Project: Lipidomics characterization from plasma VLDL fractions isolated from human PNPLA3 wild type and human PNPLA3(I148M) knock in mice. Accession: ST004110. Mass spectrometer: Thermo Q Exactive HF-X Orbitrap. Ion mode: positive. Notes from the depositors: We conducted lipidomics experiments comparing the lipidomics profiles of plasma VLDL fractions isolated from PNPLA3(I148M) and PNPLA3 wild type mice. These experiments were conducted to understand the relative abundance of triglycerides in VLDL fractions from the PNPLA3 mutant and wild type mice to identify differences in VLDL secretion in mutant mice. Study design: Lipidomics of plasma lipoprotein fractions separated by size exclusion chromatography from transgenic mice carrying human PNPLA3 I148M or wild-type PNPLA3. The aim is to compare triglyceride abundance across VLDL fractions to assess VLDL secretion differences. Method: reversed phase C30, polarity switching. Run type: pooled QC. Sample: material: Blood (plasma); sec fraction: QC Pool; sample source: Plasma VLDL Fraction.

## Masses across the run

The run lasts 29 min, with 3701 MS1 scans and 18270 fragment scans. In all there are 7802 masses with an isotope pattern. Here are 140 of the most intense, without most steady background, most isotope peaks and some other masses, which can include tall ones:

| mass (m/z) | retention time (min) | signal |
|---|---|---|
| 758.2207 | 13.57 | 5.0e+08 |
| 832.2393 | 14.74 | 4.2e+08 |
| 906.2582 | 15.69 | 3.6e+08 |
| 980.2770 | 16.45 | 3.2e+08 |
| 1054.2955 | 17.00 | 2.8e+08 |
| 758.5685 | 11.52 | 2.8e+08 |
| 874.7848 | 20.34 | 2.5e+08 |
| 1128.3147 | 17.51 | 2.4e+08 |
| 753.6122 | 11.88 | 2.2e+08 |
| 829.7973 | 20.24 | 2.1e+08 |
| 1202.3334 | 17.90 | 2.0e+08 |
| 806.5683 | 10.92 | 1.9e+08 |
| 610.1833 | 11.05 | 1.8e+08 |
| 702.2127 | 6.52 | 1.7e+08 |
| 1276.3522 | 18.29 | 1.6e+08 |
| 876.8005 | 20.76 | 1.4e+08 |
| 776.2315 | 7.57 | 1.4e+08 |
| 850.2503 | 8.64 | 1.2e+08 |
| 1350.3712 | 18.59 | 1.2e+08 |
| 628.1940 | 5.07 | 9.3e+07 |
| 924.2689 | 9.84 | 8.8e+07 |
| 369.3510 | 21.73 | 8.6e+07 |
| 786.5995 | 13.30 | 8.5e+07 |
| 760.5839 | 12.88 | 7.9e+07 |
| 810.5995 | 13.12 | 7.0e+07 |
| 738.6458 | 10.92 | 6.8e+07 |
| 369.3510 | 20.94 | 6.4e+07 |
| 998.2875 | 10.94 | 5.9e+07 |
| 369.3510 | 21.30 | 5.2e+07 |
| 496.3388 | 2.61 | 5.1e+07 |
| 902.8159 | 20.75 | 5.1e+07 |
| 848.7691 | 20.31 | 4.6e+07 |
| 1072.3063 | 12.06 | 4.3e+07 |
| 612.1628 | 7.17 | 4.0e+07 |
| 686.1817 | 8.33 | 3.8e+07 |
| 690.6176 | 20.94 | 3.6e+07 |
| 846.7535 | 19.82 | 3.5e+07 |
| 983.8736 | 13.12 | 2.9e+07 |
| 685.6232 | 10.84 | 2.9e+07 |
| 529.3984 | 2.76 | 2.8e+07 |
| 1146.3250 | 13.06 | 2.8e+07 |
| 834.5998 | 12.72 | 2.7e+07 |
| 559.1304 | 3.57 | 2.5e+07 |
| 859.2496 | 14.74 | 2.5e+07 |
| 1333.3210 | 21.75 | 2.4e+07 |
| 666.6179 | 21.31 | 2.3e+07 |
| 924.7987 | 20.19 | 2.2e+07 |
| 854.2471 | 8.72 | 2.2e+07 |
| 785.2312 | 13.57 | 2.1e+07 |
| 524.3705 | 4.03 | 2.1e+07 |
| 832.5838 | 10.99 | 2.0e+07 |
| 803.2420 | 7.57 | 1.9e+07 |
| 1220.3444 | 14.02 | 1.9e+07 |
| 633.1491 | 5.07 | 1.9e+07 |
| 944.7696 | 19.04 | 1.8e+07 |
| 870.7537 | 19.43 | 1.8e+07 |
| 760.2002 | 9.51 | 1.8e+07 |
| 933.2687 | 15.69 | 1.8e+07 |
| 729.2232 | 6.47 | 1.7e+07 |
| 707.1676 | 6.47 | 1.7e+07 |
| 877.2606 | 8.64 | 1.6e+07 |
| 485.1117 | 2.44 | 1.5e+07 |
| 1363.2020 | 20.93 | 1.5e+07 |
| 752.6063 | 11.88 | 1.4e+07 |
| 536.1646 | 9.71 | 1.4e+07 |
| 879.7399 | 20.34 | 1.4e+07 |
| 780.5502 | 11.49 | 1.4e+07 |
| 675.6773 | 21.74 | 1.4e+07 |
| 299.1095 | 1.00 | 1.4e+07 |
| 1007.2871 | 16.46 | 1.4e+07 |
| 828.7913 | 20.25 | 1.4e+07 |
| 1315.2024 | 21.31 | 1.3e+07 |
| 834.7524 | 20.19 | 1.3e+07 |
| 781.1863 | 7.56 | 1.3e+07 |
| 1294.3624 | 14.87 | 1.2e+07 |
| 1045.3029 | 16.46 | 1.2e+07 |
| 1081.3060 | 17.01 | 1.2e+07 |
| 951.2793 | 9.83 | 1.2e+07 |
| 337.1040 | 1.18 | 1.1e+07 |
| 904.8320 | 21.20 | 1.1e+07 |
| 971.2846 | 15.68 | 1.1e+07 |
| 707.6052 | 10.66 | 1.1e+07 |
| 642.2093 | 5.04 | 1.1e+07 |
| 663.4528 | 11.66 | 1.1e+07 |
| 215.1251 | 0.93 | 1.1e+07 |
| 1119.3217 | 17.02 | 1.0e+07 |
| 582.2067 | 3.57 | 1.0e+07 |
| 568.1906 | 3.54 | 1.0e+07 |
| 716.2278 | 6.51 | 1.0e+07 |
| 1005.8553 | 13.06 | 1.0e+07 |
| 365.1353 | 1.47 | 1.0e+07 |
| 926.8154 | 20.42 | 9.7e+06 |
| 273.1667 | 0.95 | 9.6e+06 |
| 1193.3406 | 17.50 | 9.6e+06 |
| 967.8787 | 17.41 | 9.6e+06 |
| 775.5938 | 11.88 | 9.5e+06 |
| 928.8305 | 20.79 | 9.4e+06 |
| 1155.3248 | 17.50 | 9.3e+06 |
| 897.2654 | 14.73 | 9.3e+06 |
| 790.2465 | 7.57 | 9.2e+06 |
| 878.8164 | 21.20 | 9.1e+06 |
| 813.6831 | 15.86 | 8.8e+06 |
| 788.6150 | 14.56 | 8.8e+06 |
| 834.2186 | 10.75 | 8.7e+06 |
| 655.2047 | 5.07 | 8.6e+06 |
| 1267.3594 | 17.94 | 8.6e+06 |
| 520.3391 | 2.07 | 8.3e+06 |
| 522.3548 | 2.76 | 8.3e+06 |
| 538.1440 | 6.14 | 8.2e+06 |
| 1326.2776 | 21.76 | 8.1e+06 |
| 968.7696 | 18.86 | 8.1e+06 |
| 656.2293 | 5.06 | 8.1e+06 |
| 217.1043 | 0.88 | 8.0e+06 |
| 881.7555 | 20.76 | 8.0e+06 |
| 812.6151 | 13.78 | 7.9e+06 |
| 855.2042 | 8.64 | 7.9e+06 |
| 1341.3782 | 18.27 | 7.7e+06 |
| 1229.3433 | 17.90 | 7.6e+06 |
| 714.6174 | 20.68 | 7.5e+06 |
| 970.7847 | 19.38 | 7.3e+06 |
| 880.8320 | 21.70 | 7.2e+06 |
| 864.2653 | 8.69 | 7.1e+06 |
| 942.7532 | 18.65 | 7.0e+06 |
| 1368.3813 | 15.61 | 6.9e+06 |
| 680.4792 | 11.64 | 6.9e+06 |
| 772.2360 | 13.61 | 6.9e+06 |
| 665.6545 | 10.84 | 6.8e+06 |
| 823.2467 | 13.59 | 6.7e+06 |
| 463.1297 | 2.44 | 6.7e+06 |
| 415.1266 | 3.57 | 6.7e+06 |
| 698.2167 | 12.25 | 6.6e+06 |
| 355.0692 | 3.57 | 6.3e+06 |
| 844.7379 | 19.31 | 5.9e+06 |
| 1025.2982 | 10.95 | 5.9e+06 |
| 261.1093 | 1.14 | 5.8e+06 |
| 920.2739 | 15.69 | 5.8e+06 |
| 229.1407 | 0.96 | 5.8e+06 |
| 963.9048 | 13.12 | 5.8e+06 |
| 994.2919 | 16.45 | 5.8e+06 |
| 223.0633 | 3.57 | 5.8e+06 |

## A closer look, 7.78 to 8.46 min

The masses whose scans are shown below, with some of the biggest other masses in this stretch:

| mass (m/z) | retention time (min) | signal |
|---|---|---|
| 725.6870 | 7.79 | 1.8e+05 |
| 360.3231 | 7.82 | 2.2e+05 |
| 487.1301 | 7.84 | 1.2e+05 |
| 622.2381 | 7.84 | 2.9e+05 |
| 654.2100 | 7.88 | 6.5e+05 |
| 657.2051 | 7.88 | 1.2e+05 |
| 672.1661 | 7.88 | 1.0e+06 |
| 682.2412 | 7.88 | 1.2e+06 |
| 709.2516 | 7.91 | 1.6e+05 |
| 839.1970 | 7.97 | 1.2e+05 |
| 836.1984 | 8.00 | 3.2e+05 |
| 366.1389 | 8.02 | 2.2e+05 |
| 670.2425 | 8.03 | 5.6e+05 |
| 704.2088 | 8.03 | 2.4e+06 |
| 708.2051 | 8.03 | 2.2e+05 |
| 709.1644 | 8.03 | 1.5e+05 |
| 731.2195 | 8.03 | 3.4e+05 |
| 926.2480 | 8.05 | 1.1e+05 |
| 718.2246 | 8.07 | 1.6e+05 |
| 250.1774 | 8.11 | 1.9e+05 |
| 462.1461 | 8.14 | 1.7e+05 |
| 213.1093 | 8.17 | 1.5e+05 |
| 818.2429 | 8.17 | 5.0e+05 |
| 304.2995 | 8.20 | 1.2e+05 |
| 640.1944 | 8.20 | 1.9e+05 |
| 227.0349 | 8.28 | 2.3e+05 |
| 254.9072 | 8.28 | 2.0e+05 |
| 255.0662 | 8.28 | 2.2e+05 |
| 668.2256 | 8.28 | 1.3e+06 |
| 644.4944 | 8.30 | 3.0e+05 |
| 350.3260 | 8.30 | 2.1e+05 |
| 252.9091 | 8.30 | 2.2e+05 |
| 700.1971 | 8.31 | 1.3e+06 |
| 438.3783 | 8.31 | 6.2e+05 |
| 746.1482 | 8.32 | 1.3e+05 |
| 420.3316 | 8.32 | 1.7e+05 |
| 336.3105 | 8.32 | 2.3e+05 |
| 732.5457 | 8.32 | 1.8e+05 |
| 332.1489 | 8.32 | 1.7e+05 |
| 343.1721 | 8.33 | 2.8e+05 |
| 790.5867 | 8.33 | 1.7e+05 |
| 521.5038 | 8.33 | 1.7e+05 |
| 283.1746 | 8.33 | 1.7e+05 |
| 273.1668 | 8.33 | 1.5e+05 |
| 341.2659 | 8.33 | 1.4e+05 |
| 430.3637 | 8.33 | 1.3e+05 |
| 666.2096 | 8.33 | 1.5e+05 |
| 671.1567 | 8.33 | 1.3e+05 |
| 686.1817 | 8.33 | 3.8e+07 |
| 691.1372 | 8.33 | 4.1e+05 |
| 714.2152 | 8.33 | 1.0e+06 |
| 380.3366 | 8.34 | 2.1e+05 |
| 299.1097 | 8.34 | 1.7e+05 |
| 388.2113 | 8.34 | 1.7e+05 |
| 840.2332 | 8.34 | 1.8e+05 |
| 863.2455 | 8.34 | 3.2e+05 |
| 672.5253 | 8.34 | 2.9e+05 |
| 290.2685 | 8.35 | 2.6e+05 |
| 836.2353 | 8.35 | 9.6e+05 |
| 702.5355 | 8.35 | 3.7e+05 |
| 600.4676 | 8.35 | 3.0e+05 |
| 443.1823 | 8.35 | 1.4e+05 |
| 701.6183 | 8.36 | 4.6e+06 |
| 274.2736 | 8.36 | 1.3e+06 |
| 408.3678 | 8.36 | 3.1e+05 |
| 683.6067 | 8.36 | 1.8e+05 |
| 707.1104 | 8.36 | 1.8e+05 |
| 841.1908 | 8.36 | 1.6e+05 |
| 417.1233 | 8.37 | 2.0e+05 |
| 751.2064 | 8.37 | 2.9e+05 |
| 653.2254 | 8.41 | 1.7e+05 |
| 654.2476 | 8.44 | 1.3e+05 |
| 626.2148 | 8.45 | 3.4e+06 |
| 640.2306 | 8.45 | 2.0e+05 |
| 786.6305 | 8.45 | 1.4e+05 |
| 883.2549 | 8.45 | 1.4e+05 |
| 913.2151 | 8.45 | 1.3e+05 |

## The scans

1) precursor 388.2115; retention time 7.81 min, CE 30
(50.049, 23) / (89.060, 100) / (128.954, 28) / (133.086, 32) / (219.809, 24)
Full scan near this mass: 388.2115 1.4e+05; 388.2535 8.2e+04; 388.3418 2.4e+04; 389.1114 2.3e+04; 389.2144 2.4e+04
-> Best ion formula, uncertain: C22H30NO5+. A better scan would help confirm this.

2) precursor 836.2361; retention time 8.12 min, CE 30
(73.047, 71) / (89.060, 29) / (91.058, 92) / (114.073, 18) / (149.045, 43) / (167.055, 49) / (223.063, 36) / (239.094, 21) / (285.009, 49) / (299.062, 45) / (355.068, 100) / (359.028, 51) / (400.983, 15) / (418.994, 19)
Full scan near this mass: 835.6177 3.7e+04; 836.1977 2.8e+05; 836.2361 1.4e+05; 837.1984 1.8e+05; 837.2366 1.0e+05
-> Likely siloxane background ion. The spectrum may be mixed.

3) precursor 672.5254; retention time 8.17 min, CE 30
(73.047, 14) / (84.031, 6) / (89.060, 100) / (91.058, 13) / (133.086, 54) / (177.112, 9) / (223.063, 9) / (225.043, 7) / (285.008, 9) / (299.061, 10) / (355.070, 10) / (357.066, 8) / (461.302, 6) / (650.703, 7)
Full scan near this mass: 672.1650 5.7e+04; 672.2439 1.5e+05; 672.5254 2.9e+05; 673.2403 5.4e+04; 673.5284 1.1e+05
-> [M+NH4]+ of C34H70O11; a weak lead is CCCCCCCCCCCCCCOCCOCCOCCOCCOCCOCCOCCOCCOCCOCCO or something close to it.
Fragment ions:
  177.112 C8H17O4+
  133.086 C6H13O3+
  89.060 C4H9O2+
Possible structures for C34H70O11 [M+NH4]+ (probability):
  CCCCCCCCCCCCCCOCCOCCOCCOCCOCCOCCOCCOCCOCCOCCO: 0.37
  something else: 0.63

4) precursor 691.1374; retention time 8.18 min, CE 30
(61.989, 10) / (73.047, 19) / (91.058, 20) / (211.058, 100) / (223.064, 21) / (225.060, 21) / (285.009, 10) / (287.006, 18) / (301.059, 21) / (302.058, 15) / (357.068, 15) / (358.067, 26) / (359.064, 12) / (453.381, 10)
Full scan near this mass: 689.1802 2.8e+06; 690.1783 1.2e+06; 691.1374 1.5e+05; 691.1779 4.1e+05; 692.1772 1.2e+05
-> Tentative formulas, best first: C35H29ClN4NaO6S+, score 0.09. The spectrum may be mixed.

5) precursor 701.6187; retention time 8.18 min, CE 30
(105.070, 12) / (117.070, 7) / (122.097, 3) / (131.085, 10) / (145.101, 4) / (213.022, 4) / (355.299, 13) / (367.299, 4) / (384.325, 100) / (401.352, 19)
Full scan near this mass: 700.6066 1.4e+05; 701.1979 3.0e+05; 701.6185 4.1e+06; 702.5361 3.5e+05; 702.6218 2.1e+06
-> Best ion formula, uncertain: C44H81N2O4+. Class: Fatty Acyls.
Fragment ions:
  401.352 C26H45N2O+
  145.101 C11H13+
  131.085 C10H11+
  117.070 C9H9+
  105.070 C8H9+
Possible structures for C44H80N2O4 [M+H]+ (probability):
  CCCCCCC(O)CCCCCCCCCCC(=O)NCc1cccc(CNC(=O)CCCCCCCCCCC(O)CCCCCC)c1: 0.33
  something else: 0.67

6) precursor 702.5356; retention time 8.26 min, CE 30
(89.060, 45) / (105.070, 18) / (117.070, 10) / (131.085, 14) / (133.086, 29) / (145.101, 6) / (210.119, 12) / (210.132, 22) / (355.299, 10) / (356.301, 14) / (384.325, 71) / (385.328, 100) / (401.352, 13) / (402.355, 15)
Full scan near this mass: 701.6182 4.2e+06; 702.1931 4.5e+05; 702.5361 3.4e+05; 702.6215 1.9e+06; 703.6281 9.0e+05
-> Best ion formula, uncertain: C35H76NO12+. The call may need more than this one scan. The spectrum may be mixed.
Fragment ions:
  355.299 C25H39O+
  145.101 C11H13+
  133.086 C6H13O3+
  131.085 C10H11+
  117.070 C9H9+
  105.070 C8H9+
  89.060 C4H9O2+
Possible structures for C35H72O12 [M+NH4]+ (probability):
  CCCCCCCCCCCCCOCCOCCOCCOCCOCCOCCOCCOCCOCCOCCOCCO: 0.24
  CC(C)CCCCCCCCCCOCCOCCOCCOCCOCCOCCOCCOCCOCCOCCOCCO: 0.04
  something else: 0.72

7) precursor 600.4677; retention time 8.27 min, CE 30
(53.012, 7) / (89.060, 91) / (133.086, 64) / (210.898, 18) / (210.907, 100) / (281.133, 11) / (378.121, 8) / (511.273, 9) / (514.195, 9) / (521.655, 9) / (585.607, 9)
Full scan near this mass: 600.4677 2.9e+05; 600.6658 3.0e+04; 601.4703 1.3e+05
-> Ion formula C30H66NO10+; adduct and structure open. Class: Organooxygen compounds.
Fragment ions:
  133.086 C6H13O3+
  89.060 C4H9O2+

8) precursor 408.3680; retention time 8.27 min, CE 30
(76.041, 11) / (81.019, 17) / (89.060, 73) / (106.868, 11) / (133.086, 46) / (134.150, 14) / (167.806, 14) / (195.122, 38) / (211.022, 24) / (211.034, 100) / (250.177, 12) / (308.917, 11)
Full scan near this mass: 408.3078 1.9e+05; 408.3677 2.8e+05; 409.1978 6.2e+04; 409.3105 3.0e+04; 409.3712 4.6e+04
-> Ion formula C22H50NO5+; adduct and structure open. A better scan would help confirm this.

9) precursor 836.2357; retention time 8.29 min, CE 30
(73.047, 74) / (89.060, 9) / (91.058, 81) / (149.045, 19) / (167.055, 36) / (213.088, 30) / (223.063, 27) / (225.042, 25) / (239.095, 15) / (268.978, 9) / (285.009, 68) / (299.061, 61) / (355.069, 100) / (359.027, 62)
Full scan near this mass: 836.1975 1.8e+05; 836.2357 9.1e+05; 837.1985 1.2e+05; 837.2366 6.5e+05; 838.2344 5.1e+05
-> Likely siloxane background ion.

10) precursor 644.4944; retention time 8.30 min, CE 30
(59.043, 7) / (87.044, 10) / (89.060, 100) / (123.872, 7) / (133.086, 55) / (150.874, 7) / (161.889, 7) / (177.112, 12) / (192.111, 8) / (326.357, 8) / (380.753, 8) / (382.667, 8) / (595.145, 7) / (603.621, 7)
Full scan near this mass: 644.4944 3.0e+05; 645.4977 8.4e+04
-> Likely formula C32H66O11 ([M+NH4]+, ion C32H70NO11+). A better scan would help confirm this.
Fragment ions:
  177.112 C8H17O4+
  133.086 C6H13O3+
  89.060 C4H9O2+
  87.044 C4H7O2+
Possible structures for C32H66O11 [M+NH4]+ (probability):
  CCCCCCCCCCCCOCCOCCOCCOCCOCCOCCOCCOCCOCCOCCO: 0.30
  CC(C)CC(C)CC(CC(C)C)OCCOCCOCCOCCOCCOCCOCCOCCOCCOCCO: 0.05
  CCCCCCCCCCC(C)OCCOCCOCCOCCOCCOCCOCCOCCOCCOCCO (in silico): 0.03
  something else: 0.62

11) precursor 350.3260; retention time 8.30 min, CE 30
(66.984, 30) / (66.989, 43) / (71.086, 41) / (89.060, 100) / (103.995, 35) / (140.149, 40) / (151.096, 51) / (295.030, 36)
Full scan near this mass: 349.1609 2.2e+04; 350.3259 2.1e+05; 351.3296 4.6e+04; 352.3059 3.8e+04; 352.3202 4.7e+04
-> [M+NH4]+ of C19H40O4; a weak lead is 2-[2-(2-tridecoxyethoxy)ethoxy]ethanol, CCCCCCCCCCCCCOCCOCCOCCO or something close to it.
Fragment ions:
  151.096 C6H15O4+
  71.086 C5H11+

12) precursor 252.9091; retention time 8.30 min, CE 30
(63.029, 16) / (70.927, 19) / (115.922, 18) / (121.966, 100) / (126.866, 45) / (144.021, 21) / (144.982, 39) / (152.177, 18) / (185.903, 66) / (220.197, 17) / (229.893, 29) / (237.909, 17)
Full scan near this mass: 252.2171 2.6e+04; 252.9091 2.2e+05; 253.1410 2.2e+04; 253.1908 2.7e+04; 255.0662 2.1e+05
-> Likely inorganic or metal-containing ion.

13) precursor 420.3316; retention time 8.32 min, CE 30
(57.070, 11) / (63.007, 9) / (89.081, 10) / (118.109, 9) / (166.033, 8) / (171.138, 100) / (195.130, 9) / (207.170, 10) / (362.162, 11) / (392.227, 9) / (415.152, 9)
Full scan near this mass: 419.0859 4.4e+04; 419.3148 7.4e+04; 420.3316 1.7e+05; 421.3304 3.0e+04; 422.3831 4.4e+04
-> [M+NH4]+ of C22H42O6; a weak lead is Triethylene glycol bis(2-ethylhexanoate), CCCCC(CC)C(=O)OCCOCCOCCOC(=O)C(CC)CCCC or something close to it.
Fragment ions:
  171.138 C10H19O2+
  63.007 CH3O3+
  57.070 C4H9+
Possible structures for C22H42O6 [M+NH4]+ (probability):
  Triethylene glycol bis(2-ethylhexanoate), CCCCC(CC)C(=O)OCCOCCOCCOC(=O)C(CC)CCCC: 0.16
  2-[2-[2-(2-ethylhexanoyloxy)ethoxy]ethoxy]ethyl octanoate, CCCCCCCC(=O)OCCOCCOCCOC(=O)C(CC)CCCC: 0.04
  something else: 0.80

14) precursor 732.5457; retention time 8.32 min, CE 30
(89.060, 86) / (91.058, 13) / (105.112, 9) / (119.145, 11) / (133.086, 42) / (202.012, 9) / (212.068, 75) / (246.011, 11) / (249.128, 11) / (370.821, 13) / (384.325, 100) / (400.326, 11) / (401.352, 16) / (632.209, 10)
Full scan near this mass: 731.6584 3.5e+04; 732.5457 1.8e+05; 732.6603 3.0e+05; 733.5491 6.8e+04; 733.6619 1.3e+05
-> Best ion formula, uncertain: C36H78NO13+. The spectrum may be mixed.
Fragment ions:
  249.128 C18H17O+
  212.068 C10H12O5+•
  133.086 C6H13O3+
  89.060 C4H9O2+
Possible structures for C36H74O13 [M+NH4]+ (probability):
  CCCCCCCCCCCCOCCOCCOCCOCCOCCOCCOCCOCCOCCOCCOCCOCCO: 0.38
  something else: 0.62

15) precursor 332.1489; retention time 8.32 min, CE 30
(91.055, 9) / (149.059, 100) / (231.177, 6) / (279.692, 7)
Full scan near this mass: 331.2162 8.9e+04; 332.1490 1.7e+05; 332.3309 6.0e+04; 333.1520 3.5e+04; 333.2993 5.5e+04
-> Ion formula C18H22NO5+; adduct and structure open.
Fragment ions:
  149.059 C9H9O2+
  91.055 C7H7+

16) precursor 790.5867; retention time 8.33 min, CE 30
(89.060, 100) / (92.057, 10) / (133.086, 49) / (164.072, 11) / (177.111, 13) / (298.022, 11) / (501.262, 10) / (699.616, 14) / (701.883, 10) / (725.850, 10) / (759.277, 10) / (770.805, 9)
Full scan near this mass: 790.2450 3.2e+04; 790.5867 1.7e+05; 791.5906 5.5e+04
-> Best ion formula, uncertain: C39H84NO14+. The call may need more than this one scan.
Fragment ions:
  177.111 C8H17O4+
  133.086 C6H13O3+
  89.060 C4H9O2+
Possible structures for C39H80O14 [M+NH4]+ (probability):
  CCCCCCCCCCCCCOCCOCCOCCOCCOCCOCCOCCOCCOCCOCCOCCOCCOCCO: 0.14
  CC(C)CCCCCCCCCCOCCOCCOCCOCCOCCOCCOCCOCCOCCOCCOCCOCCOCCO: 0.03
  something else: 0.83

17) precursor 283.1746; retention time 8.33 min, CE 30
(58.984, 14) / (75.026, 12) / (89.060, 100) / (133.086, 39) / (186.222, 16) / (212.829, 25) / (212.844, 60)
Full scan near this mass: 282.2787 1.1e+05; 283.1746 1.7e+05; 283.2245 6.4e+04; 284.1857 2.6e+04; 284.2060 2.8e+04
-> Ion formula C12H27O7+; adduct and structure open. May be an in-source fragment.
Fragment ions:
  133.086 C6H13O3+
  89.060 C4H9O2+

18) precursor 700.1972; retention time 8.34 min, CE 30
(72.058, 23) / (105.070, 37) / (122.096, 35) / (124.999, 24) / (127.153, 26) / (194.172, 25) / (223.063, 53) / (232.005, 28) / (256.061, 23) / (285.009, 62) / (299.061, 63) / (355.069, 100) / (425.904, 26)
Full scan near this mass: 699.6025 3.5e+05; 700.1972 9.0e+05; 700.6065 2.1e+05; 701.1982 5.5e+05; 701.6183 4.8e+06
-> By mass alone: 122.096 C8H12N+, 105.070 C8H9+.

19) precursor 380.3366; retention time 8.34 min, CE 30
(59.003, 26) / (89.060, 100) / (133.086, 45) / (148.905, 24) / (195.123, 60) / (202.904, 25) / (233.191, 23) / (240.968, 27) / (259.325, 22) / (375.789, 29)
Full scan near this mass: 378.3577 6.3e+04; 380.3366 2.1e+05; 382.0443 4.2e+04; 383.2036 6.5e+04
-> Likely 3,6,9,12-Tetraoxatetracosan-1-ol, CCCCCCCCCCCCOCCOCCOCCOCCO or a close isomer (C20H42O5, [M+NH4]+).
Fragment ions:
  195.123 C8H19O5+

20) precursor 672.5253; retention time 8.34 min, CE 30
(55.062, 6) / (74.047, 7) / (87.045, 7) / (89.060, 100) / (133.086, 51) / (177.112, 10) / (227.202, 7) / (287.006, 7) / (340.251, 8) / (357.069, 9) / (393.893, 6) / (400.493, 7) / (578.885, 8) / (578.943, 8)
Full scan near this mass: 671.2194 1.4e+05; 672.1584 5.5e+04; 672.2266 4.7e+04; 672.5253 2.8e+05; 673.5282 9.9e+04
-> [M+NH4]+ of C34H70O11; a weak lead is CCCCCCCCCCCCCCOCCOCCOCCOCCOCCOCCOCCOCCOCCOCCO or something close to it. Class: Organooxygen compounds.
Fragment ions:
  177.112 C8H17O4+
  133.086 C6H13O3+
  89.060 C4H9O2+
  87.045 C4H7O2+
Possible structures for C34H70O11 [M+NH4]+ (probability):
  CCCCCCCCCCCCCCOCCOCCOCCOCCOCCOCCOCCOCCOCCOCCO: 0.38
  something else: 0.62

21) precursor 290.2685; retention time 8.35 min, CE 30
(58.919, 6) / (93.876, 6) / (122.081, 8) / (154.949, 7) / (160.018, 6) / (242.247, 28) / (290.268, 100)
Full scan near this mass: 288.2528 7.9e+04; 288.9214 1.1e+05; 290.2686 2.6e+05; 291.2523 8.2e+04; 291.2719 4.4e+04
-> Best ion formula, uncertain: C16H36NO3+.
Fragment ions:
  290.268 C16H36NO3+ precursor
  242.247 C15H32NO+
  122.081 C4H12NO3+

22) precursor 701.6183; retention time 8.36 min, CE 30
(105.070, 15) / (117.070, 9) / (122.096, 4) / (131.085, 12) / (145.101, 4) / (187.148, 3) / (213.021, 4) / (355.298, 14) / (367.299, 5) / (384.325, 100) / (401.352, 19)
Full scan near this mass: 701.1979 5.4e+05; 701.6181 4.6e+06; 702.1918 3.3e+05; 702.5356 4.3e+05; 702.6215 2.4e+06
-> Best ion formula, uncertain: C44H81N2O4+. Class: Fatty Acyls.
Fragment ions:
  145.101 C11H13+
  131.085 C10H11+
  122.096 C8H12N+
  117.070 C9H9+
  105.070 C8H9+
Possible structures for C44H80N2O4 [M+H]+ (probability):
  CCCCCCC(O)CCCCCCCCCCC(=O)NCc1cccc(CNC(=O)CCCCCCCCCCC(O)CCCCCC)c1: 0.33
  something else: 0.67

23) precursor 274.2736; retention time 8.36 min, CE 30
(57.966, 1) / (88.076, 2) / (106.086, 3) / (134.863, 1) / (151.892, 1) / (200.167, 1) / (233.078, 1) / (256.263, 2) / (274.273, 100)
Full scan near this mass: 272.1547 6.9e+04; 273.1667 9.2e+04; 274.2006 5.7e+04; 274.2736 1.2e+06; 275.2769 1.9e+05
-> [M+H]+ of C16H35NO2; a weak lead is Lauryldiethanolamine, CCCCCCCCCCCCN(CCO)CCO or something close to it.

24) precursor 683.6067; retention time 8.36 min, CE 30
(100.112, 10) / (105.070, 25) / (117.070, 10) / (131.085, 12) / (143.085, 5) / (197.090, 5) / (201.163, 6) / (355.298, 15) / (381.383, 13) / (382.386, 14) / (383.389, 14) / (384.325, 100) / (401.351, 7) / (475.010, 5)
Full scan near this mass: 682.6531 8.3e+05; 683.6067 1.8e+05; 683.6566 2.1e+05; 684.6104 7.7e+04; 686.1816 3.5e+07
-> By mass alone: 143.085 C11H11+, 131.085 C10H11+, 117.070 C9H9+, 105.070 C8H9+, 100.112 C6H14N+. Tentative formulas, best first: C44H79N2O3+, score 0.32. The spectrum may be mixed.

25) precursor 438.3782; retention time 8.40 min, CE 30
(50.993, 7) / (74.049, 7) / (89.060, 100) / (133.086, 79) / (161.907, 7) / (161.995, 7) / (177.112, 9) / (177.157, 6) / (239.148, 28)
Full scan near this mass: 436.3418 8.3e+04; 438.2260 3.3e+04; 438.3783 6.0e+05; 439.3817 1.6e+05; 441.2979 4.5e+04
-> Likely formula C23H48O6 ([M+NH4]+, ion C23H52NO6+). Class: Organooxygen compounds.
Possible structures for C23H48O6 [M+NH4]+ (probability):
  2-[2-[2-[2-(2-tridecoxyethoxy)ethoxy]ethoxy]ethoxy]ethanol, CCCCCCCCCCCCCOCCOCCOCCOCCOCCO: 0.13
  CCCCCCCCCCCC(C)OCCOCCOCCOCCOCCO (in silico): 0.08
  CCCCCCCC(CCCCC)OCCOCCOCCOCCOCCO: 0.03
  something else: 0.76

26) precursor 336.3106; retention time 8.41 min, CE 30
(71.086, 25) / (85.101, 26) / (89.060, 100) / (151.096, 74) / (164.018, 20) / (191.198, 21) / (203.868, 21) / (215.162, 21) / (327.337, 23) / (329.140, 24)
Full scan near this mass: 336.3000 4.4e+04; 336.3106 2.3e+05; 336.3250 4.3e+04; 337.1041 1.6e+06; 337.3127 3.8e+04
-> [M+NH4]+ of C18H38O4; a weak lead is Triethylene Glycol Monododecyl Ether, CCCCCCCCCCCCOCCOCCOCCO or something close to it.
Fragment ions:
  151.096 C6H15O4+
  85.101 C6H13+
  71.086 C5H11+

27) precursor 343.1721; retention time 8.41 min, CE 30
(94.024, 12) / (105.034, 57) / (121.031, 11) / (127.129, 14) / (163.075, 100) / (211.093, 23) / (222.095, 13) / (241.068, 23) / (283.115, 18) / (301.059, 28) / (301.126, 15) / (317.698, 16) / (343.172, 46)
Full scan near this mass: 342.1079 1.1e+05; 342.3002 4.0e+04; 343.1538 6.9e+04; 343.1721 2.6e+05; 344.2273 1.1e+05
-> Mass differences fit C3H6 to 301.126. Tentative formulas, best first: C21H27O2S+, score 0.49; C15H28NaO7+, score 0.19.

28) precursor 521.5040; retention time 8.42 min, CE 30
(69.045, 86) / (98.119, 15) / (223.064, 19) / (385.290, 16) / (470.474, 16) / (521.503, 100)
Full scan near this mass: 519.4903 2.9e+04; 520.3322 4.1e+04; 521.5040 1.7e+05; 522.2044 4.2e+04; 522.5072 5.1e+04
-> By mass alone: 69.045 C3H5N2+. Tentative formulas, best first: C33H65N2O2+, score 0.42.

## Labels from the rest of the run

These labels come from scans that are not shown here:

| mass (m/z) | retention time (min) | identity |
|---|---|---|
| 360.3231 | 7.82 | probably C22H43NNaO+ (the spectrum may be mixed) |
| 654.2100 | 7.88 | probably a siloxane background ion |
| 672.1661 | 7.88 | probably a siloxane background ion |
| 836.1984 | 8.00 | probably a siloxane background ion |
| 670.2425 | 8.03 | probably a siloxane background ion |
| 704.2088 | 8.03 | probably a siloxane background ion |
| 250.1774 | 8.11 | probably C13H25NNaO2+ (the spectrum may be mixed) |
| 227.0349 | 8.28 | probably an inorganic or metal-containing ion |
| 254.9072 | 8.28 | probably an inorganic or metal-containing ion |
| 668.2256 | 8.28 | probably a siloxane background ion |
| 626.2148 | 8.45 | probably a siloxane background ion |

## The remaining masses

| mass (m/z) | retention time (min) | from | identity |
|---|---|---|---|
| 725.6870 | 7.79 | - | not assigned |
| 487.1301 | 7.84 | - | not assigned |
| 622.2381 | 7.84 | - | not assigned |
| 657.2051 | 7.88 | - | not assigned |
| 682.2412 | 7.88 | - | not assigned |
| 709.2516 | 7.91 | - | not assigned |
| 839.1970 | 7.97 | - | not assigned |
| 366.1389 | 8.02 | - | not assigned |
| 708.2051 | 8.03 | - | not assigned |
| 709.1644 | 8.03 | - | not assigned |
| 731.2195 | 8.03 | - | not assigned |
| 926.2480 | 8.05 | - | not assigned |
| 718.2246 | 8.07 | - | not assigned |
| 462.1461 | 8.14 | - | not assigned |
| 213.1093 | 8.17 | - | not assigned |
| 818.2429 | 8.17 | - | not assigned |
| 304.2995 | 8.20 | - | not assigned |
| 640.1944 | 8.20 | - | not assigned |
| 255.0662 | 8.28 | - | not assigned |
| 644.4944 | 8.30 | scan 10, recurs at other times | probably C32H66O11 [M+NH4]+ (perhaps background, or a peak's tail) |
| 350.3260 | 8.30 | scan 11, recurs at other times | tentatively 2-[2-(2-tridecoxyethoxy)ethoxy]ethanol or an isomer, C19H40O4 [M+NH4]+, usually a lab contaminant (perhaps background, or a peak's tail) |
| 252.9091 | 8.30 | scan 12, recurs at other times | probably an inorganic or metal-containing ion (perhaps background, or a peak's tail) |
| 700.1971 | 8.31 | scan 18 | not assigned |
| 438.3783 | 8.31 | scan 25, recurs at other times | probably C23H48O6 [M+NH4]+ (perhaps background, or a peak's tail) |
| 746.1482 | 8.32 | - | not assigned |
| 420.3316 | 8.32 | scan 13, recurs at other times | tentatively Triethylene glycol bis(2-ethylhexanoate) or an isomer, C22H42O6 [M+NH4]+, usually a lab contaminant (perhaps background, or a peak's tail) |
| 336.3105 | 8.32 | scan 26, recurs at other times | tentatively Triethylene Glycol Monododecyl Ether or an isomer, C18H38O4 [M+NH4]+, usually a lab contaminant (perhaps background, or a peak's tail) |
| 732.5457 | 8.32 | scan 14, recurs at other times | tentatively C36H78NO13+ (the spectrum may be mixed) (perhaps background, or a peak's tail) |
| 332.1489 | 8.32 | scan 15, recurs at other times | C18H22NO5+ (perhaps background, or a peak's tail) |
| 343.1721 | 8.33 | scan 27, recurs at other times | not assigned (perhaps background, or a peak's tail) |
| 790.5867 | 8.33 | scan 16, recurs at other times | tentatively C39H84NO14+ (perhaps background, or a peak's tail) |
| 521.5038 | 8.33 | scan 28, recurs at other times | not assigned (perhaps background, or a peak's tail) |
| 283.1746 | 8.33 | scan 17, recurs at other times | C12H27O7+ (perhaps background, or a peak's tail) |
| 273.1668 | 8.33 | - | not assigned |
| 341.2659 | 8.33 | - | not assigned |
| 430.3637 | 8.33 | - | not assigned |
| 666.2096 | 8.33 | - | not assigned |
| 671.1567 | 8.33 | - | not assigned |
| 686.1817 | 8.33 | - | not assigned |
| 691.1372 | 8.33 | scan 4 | not assigned |
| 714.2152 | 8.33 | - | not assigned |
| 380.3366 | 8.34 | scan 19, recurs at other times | likely 3,6,9,12-Tetraoxatetracosan-1-ol or an isomer, C20H42O5 [M+NH4]+, usually a lab contaminant (perhaps background, or a peak's tail) |
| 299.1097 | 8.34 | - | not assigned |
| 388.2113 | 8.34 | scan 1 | tentatively C22H30NO5+ |
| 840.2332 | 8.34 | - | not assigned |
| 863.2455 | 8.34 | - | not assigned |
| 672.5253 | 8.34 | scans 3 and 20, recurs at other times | tentatively CCCCCCCCCCCCCCOCCOCCOCCOCCOCCOCCOCCOCCOCCOCCO or an isomer, C34H70O11 [M+NH4]+, usually a lab contaminant (perhaps background, or a peak's tail) |
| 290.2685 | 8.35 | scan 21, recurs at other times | tentatively C16H36NO3+ (perhaps background, or a peak's tail) |
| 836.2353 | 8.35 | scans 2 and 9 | probably a siloxane background ion |
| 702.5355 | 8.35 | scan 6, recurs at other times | tentatively C35H76NO12+ (the spectrum may be mixed) (perhaps background, or a peak's tail) |
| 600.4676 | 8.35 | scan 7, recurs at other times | C30H66NO10+ (perhaps background, or a peak's tail) |
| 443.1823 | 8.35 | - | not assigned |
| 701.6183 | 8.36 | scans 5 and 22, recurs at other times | tentatively C44H81N2O4+ (perhaps background, or a peak's tail) |
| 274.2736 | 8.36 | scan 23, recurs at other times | tentatively Lauryldiethanolamine or an isomer, C16H35NO2 [M+H]+, usually a lab contaminant (perhaps background, or a peak's tail) |
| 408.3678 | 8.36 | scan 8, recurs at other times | probably C22H50NO5+ (perhaps background, or a peak's tail) |
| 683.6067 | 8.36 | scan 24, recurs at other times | not assigned (perhaps background, or a peak's tail) |
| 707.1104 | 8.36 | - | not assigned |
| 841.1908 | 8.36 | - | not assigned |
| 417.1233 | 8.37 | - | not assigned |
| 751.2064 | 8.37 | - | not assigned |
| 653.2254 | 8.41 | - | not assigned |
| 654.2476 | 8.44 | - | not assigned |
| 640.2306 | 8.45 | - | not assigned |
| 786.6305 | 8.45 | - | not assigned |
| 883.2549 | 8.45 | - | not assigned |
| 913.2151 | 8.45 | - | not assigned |